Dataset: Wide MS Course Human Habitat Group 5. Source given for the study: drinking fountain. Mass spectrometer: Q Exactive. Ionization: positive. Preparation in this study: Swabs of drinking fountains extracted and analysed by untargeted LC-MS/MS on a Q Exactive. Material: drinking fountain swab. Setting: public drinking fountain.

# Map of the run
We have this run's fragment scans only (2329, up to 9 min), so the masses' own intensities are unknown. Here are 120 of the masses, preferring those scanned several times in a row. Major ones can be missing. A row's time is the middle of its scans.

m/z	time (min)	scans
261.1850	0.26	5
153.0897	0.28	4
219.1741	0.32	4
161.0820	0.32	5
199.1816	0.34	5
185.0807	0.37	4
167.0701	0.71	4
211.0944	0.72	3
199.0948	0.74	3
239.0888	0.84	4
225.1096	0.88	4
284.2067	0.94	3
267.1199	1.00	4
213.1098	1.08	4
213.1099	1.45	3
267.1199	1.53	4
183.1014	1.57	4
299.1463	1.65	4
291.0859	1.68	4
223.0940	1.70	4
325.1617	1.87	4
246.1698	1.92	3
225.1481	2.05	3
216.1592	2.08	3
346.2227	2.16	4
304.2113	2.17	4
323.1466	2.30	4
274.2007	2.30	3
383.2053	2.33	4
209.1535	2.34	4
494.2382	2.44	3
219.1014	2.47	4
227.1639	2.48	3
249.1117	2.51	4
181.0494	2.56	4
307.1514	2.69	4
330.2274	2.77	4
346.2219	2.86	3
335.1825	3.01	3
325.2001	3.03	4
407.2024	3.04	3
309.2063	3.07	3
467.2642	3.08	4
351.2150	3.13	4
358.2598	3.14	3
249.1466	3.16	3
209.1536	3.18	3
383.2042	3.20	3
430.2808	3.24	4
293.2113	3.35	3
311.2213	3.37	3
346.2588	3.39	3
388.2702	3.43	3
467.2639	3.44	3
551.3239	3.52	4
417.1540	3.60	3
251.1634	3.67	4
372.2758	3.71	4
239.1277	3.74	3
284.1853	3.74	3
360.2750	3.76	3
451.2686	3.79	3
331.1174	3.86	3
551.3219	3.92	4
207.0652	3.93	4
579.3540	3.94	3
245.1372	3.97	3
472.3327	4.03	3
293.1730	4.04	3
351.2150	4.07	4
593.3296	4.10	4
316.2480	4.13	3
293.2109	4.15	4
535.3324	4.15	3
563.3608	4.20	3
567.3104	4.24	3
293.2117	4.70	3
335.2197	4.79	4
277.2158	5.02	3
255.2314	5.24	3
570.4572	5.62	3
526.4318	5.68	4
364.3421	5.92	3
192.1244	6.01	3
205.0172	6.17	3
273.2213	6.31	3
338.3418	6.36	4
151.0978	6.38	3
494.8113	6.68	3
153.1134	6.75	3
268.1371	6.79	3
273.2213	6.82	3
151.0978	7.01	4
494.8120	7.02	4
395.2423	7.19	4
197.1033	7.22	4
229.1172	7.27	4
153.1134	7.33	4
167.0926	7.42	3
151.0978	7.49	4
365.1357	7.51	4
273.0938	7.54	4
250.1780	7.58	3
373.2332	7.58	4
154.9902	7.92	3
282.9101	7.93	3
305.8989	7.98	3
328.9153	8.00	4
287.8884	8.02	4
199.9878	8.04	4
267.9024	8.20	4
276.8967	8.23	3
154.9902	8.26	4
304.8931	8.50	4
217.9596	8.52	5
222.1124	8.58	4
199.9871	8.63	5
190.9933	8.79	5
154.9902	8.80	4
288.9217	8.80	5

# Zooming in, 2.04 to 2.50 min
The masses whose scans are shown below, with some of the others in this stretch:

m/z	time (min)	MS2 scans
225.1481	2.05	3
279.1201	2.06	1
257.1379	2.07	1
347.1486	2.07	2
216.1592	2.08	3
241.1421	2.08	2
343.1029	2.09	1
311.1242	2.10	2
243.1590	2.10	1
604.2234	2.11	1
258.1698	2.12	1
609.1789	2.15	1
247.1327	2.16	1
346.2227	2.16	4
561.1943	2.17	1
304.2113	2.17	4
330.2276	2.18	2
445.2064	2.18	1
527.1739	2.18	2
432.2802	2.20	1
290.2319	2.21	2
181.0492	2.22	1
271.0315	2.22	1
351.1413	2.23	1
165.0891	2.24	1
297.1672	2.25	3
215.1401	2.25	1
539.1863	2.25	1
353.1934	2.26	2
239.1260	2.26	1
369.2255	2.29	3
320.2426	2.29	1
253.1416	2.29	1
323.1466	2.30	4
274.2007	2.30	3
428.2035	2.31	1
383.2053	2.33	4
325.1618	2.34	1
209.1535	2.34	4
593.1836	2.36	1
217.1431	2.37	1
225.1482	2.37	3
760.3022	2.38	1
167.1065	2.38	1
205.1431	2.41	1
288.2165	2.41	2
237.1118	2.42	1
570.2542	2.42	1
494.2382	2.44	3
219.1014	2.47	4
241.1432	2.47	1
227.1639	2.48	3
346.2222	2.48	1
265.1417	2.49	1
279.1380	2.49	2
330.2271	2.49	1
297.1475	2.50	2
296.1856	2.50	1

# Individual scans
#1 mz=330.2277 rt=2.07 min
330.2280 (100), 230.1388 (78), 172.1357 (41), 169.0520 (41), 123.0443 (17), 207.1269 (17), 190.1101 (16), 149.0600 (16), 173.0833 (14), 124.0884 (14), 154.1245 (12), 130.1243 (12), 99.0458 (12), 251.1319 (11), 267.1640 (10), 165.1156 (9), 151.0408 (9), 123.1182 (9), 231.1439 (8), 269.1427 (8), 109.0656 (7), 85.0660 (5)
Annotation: Ion formula probably C17H32NO5+. This scan alone may not settle the call.

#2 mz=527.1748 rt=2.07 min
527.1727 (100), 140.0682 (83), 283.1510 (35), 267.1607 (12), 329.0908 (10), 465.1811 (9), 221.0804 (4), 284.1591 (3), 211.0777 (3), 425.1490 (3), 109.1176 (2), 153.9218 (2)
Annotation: Likely formula C22H32O13 ([M+Na]+, ion C22H32NaO13+).

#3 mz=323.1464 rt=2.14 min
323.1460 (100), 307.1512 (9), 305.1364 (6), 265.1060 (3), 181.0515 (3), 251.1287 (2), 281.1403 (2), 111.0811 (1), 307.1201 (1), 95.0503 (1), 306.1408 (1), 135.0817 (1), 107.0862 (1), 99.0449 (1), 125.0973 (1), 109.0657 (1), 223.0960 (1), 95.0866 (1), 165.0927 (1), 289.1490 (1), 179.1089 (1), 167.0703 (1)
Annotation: Likely formula C15H24O6 ([M+Na]+, ion C15H24NaO6+).

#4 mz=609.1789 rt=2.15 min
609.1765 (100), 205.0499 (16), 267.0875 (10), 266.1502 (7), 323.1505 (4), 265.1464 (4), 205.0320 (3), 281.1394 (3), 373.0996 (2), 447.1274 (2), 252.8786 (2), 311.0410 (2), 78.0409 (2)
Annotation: Likely formula C26H34O15 ([M+Na]+, ion C26H34NaO15+). This scan alone may not settle the call. Estimated probability 0.85.
Peak formulas, by exact mass:
205.0320 C5H10NaO7+
205.0499 C11H9O4+
267.0875 C13H15O6+
281.1394 C15H21O5+
311.0410 C13H11O9+
323.1505 C17H23O6+
373.0996 C12H21O13+
447.1274 C20H24NaO10+
609.1765 precursor
Possible structures for C26H34O15 [M+Na]+ (probability):
COc1cc(C(=O)OCC2OC(OC(CO)C(O)c3cc(OC)c(O)c(OC)c3)C(O)C(O)C2O)cc(OC)c1O, p=0.18
COc1cc(C(=O)OCC2OC(Oc3c(OC)cc(C(O)C(O)CO)cc3OC)C(O)C(O)C2O)cc(OC)c1O (in silico), p=0.12
other, p=0.70

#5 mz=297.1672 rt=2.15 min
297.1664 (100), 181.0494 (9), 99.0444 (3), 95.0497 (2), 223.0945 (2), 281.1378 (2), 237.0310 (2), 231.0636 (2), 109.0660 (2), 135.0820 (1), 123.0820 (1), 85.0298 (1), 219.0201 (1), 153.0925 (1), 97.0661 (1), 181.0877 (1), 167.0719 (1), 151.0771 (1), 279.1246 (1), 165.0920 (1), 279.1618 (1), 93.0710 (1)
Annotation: By mass alone: 99.0444 C5H7O2+, 95.0497 C6H7O+.

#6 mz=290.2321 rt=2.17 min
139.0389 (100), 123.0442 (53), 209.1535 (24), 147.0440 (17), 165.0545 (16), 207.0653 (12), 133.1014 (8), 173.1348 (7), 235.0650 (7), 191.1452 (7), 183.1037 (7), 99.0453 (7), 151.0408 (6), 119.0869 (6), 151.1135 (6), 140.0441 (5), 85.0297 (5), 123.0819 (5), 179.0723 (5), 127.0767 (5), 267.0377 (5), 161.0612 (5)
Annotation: Ion formula probably C15H32NO4+. This scan alone may not settle the call.

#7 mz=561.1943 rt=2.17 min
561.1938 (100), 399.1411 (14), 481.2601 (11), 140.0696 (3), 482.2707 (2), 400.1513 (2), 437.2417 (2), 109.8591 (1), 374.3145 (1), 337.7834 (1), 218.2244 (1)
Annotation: Likely formula C26H34O12 ([M+Na]+, ion C26H34NaO12+).

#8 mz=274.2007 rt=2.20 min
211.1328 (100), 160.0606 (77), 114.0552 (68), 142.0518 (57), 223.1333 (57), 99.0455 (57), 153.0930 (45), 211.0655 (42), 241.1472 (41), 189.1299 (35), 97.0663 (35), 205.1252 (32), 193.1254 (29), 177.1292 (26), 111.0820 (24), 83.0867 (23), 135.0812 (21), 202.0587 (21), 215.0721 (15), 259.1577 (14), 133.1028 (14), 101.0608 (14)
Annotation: Ion formula probably C14H28NO4+. Much of the strong signal is not assigned to this ion.

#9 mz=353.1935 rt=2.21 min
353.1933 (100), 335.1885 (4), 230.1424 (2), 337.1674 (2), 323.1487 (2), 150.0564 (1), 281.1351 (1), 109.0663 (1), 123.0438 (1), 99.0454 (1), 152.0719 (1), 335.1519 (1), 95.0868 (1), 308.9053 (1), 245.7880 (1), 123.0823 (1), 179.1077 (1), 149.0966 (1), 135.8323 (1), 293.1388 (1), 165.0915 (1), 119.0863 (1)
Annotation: By mass alone: 149.0966 C10H13O+, 119.0863 C9H11+.

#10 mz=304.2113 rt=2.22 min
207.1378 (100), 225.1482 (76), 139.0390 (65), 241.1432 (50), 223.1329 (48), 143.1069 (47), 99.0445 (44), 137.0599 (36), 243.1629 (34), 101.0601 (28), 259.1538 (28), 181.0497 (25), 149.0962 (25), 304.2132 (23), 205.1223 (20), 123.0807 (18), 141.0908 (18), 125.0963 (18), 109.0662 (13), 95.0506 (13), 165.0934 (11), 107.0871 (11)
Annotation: Ion formula probably C15H30NO5+. This scan alone may not settle the call. Estimated probability 0.69.
Peak formulas, by exact mass:
99.0445 C5H7O2+
101.0601 C5H9O2+
137.0599 C8H9O2+
139.0390 C7H7O3+
141.0908 C8H13O2+
143.1069 C8H15O2+
149.0962 C10H13O+
205.1223 C13H17O2+
207.1378 C13H19O2+
223.1329 C13H19O3+
225.1482 C13H21O3+
241.1432 C13H21O4+
259.1538 C13H23O5+ loss of C2H7N
304.2132 precursor
Possible structures for C15H30NO5 [M]+ (probability):
C[N+](C)(CCO)CCOC(=O)CCCCCCCC(=O)O (in silico), p=0.11
other, p=0.89

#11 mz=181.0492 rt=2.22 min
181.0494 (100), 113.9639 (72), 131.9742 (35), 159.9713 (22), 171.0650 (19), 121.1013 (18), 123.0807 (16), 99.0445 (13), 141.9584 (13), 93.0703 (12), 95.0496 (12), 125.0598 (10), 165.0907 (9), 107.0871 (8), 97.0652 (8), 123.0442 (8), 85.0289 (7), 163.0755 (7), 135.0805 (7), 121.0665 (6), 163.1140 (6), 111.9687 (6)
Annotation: Composition C9H9O4+; not identified further. Much of the strong signal is not assigned to this ion.

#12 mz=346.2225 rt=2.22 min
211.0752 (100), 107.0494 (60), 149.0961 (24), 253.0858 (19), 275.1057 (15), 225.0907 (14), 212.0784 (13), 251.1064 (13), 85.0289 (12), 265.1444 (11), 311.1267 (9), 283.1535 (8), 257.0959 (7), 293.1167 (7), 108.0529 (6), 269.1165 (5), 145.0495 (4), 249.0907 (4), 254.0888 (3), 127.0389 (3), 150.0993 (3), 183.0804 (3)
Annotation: Ion formula probably C17H32NO6+. This spectrum alone may not be enough to confirm it. Much of the strong signal is not assigned to this ion.

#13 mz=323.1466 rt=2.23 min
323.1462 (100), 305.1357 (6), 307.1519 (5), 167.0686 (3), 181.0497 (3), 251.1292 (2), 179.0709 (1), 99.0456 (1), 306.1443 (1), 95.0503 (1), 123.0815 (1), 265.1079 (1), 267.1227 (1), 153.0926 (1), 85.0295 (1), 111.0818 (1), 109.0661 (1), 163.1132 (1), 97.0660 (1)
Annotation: Likely formula C15H24O6 ([M+Na]+, ion C15H24NaO6+). Estimated probability 0.86.
Peak formulas, by exact mass:
85.0295 C4H5O2+
167.0686 C7H12NaO3+
179.0709 C10H11O3+
181.0497 C9H9O4+
251.1292 C14H19O4+
267.1227 C14H19O5+
305.1357 C15H22NaO5+ loss of H2O
306.1443 C15H23NaO5+•
323.1462 precursor

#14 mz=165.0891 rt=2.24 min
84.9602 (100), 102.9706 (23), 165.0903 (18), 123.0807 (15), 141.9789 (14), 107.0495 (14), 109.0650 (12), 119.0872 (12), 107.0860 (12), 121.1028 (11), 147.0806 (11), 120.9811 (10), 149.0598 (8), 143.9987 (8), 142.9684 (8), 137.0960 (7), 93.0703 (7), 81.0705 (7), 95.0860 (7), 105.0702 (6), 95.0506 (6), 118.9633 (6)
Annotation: By mass alone: 109.0650 C7H9O+, 107.0495 C7H7O+, 95.0860 C7H11+, 93.0703 C7H9+, 81.0705 C6H9+.

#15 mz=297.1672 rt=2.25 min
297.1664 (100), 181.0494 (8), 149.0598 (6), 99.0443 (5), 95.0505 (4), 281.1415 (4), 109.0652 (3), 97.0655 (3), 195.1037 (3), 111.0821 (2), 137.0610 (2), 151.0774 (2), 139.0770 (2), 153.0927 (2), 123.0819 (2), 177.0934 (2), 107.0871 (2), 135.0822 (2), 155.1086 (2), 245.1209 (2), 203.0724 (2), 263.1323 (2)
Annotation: By mass alone: 99.0443 C5H7O2+, 97.0655 C6H9O+.

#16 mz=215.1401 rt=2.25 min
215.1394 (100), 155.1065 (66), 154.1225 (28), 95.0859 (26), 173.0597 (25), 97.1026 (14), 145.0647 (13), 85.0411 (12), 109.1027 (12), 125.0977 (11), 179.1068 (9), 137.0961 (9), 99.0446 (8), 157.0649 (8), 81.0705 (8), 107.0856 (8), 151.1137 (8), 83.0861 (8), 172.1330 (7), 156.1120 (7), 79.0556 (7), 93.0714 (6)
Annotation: By mass alone: 137.0961 C9H13O+, 107.0856 C8H11+, 99.0446 C5H7O2+, 95.0859 C7H11+, 83.0861 C6H11+, 81.0705 C6H9+.

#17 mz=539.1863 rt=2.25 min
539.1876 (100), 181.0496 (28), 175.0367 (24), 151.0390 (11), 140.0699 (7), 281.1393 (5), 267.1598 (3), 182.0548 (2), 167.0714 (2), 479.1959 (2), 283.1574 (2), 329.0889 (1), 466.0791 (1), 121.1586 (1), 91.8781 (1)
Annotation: Ion formula probably C27H32NaO10+. Estimated probability 0.58.
Peak formulas, by exact mass:
151.0390 C8H7O3+
167.0714 C9H11O3+
175.0367 C8H8NaO3+
181.0496 C9H9O4+
267.1598 C15H23O4+
281.1393 C15H21O5+
539.1876 precursor
Possible structures for C27H32O10 [M+Na]+ (probability):
COc1cc(C(O)C(CO)Oc2ccc(C(O)C(CO)c3ccc(O)c(OC)c3)cc2OC)ccc1O, p=0.34
other, p=0.66

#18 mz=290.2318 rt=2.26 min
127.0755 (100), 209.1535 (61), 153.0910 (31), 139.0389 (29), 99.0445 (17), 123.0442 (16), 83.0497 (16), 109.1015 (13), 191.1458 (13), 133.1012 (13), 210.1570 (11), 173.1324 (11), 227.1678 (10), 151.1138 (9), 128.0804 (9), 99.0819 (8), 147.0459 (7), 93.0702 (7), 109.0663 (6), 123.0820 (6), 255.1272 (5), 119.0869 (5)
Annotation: Ion formula probably C15H32NO4+. This scan alone may not settle the call. Estimated probability 0.72.
Peak formulas, by exact mass:
83.0497 C5H7O+
93.0702 C7H9+
99.0445 C5H7O2+
109.1015 C8H13+
123.0442 C7H7O2+
127.0755 C7H11O2+
133.1012 C10H13+
153.0910 C9H13O2+
173.1324 C13H17+
209.1535 C13H21O2+

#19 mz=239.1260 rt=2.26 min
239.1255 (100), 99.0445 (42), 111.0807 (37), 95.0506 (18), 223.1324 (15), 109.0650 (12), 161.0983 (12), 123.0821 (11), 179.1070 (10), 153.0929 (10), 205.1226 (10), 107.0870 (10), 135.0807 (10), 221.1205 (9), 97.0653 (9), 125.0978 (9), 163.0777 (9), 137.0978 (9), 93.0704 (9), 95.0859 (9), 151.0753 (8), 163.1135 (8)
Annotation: Ion formula probably C11H20NaO4+. This spectrum alone may not be enough to confirm it.

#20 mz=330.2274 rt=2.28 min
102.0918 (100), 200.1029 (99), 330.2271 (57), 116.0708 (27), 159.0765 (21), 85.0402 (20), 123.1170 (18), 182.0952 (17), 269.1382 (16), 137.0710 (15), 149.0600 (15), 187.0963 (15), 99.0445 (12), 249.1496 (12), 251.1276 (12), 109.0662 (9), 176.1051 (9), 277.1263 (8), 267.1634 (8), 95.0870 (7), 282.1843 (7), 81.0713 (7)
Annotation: Composition C17H32NO5+; not identified further. This scan alone may not settle the call.

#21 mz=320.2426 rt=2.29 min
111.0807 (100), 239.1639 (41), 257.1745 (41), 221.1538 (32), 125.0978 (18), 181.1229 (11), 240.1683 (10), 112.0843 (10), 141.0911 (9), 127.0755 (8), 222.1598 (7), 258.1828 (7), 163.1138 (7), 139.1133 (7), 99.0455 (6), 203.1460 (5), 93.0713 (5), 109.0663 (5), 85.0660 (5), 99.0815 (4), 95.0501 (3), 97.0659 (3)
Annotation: Likely formula C16H30O5 ([M+NH4]+, ion C16H34NO5+). Estimated probability 0.87.
Peak formulas, by exact mass:
99.0815 C6H11O+
111.0807 C7H11O+
127.0755 C7H11O2+
141.0911 C8H13O2+
221.1538 C14H21O2+
239.1639 C14H23O3+
257.1745 C14H25O4+

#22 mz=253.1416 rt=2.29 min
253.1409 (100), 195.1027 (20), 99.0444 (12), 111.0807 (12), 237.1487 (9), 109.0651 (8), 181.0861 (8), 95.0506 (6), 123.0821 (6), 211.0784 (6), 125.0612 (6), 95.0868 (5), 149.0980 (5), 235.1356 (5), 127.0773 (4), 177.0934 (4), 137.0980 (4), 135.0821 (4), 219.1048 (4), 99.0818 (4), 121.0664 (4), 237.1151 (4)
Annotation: By mass alone: 111.0807 C7H11O+, 99.0444 C5H7O2+.

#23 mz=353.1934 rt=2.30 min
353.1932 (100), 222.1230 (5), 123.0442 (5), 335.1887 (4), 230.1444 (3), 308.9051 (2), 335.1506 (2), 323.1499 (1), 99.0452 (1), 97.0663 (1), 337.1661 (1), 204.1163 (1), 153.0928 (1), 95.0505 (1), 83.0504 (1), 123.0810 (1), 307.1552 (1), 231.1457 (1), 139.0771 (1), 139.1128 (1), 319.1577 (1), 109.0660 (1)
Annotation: Ion formula probably C17H30NaO6+.

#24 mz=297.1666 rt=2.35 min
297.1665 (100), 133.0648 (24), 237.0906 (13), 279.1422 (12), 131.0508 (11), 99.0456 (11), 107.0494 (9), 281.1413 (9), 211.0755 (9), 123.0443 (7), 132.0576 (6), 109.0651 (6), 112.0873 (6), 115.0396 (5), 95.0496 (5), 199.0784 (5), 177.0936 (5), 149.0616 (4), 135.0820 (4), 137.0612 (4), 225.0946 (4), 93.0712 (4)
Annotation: By mass alone: 115.0396 C5H7O3+, 95.0496 C6H7O+.

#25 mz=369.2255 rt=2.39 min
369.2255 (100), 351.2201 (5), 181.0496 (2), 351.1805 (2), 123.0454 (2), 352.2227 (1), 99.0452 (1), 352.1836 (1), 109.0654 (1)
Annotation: Ion formula probably C20H33O6+. This scan alone may not settle the call.

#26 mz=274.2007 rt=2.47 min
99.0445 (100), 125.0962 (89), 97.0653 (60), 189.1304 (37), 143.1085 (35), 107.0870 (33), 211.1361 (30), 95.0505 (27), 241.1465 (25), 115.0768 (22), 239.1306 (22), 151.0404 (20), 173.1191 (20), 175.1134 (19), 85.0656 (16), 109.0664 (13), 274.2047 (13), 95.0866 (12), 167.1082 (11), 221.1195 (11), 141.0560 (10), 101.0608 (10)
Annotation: Composition C14H28NO4+; not identified further. This scan alone may not settle the call.

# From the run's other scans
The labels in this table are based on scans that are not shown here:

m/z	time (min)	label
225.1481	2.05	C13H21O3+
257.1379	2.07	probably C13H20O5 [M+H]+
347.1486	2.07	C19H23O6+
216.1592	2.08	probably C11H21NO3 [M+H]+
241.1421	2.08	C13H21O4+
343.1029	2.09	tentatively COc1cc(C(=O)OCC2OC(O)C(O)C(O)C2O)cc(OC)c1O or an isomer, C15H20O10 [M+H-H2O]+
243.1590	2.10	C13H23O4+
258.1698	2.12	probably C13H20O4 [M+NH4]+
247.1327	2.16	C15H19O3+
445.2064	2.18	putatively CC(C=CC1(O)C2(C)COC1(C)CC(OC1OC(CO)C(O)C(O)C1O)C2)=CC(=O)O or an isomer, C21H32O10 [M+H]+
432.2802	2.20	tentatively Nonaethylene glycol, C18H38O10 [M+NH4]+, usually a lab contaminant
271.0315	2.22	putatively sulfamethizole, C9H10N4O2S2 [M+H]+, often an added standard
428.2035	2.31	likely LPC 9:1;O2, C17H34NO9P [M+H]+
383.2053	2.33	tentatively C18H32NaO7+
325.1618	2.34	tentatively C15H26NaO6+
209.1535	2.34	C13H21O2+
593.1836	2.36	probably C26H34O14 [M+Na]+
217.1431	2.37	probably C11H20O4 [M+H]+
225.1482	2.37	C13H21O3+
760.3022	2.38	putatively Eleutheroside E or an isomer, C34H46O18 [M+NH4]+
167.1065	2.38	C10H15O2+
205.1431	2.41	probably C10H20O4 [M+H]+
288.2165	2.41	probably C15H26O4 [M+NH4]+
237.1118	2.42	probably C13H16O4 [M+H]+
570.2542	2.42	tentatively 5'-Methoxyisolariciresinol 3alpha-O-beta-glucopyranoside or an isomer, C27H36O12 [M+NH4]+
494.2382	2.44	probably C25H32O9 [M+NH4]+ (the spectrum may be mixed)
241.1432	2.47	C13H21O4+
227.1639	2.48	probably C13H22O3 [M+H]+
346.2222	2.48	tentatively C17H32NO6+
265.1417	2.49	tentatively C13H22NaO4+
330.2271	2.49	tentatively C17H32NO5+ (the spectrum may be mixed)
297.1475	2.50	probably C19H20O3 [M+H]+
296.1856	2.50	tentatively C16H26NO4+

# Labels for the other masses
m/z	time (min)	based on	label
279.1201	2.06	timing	probably [M+Na]+ of the molecule that gives 257.1379 (C13H20O5)
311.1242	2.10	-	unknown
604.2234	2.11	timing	probably [M+NH4]+ of the molecule that gives 609.1789 (C26H34O15)
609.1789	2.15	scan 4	probably C26H34O15 [M+Na]+
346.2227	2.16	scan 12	tentatively C17H32NO6+ (the spectrum may be mixed)
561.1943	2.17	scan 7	probably C26H34O12 [M+Na]+
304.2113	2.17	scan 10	tentatively C15H30NO5+
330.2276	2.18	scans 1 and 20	tentatively C17H32NO5+
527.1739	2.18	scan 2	probably C22H32O13 [M+Na]+
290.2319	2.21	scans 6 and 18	tentatively C15H32NO4+
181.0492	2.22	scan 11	probably C9H9O4+ (the spectrum may be mixed)
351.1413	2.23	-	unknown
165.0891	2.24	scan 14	unknown
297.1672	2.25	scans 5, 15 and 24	unknown
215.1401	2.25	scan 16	unknown
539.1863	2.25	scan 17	tentatively C27H32NaO10+
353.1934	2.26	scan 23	tentatively C17H30NaO6+
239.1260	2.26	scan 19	tentatively C11H20NaO4+
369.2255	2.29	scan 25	tentatively C20H33O6+
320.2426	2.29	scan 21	probably C16H30O5 [M+NH4]+
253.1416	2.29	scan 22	unknown
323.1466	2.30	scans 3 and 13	probably C15H24O6 [M+Na]+
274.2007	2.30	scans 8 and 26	tentatively C14H28NO4+ (the spectrum may be mixed)
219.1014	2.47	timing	probably [M+H-H2O]+ of the molecule that gives 237.1118 (C13H16O4)
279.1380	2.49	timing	probably [M+H-H2O]+ of the molecule that gives 297.1475 (C19H20O3)

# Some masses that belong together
- At 2.07 min, 2 masses probably come from one molecule, C13H20O5: 257.1379 [M+H]+ and 279.1201 [M+Na]+.
- At 2.15 min, 2 masses probably come from one molecule, C26H34O15: 609.1789 [M+Na]+ and 604.2234 [M+NH4]+.
- At 2.42 min, 2 masses probably come from one molecule, C13H16O4: 237.1118 [M+H]+ and 219.1014 [M+H-H2O]+.
- At 2.50 min, 2 masses probably come from one molecule, C19H20O3: 297.1475 [M+H]+ and 279.1380 [M+H-H2O]+.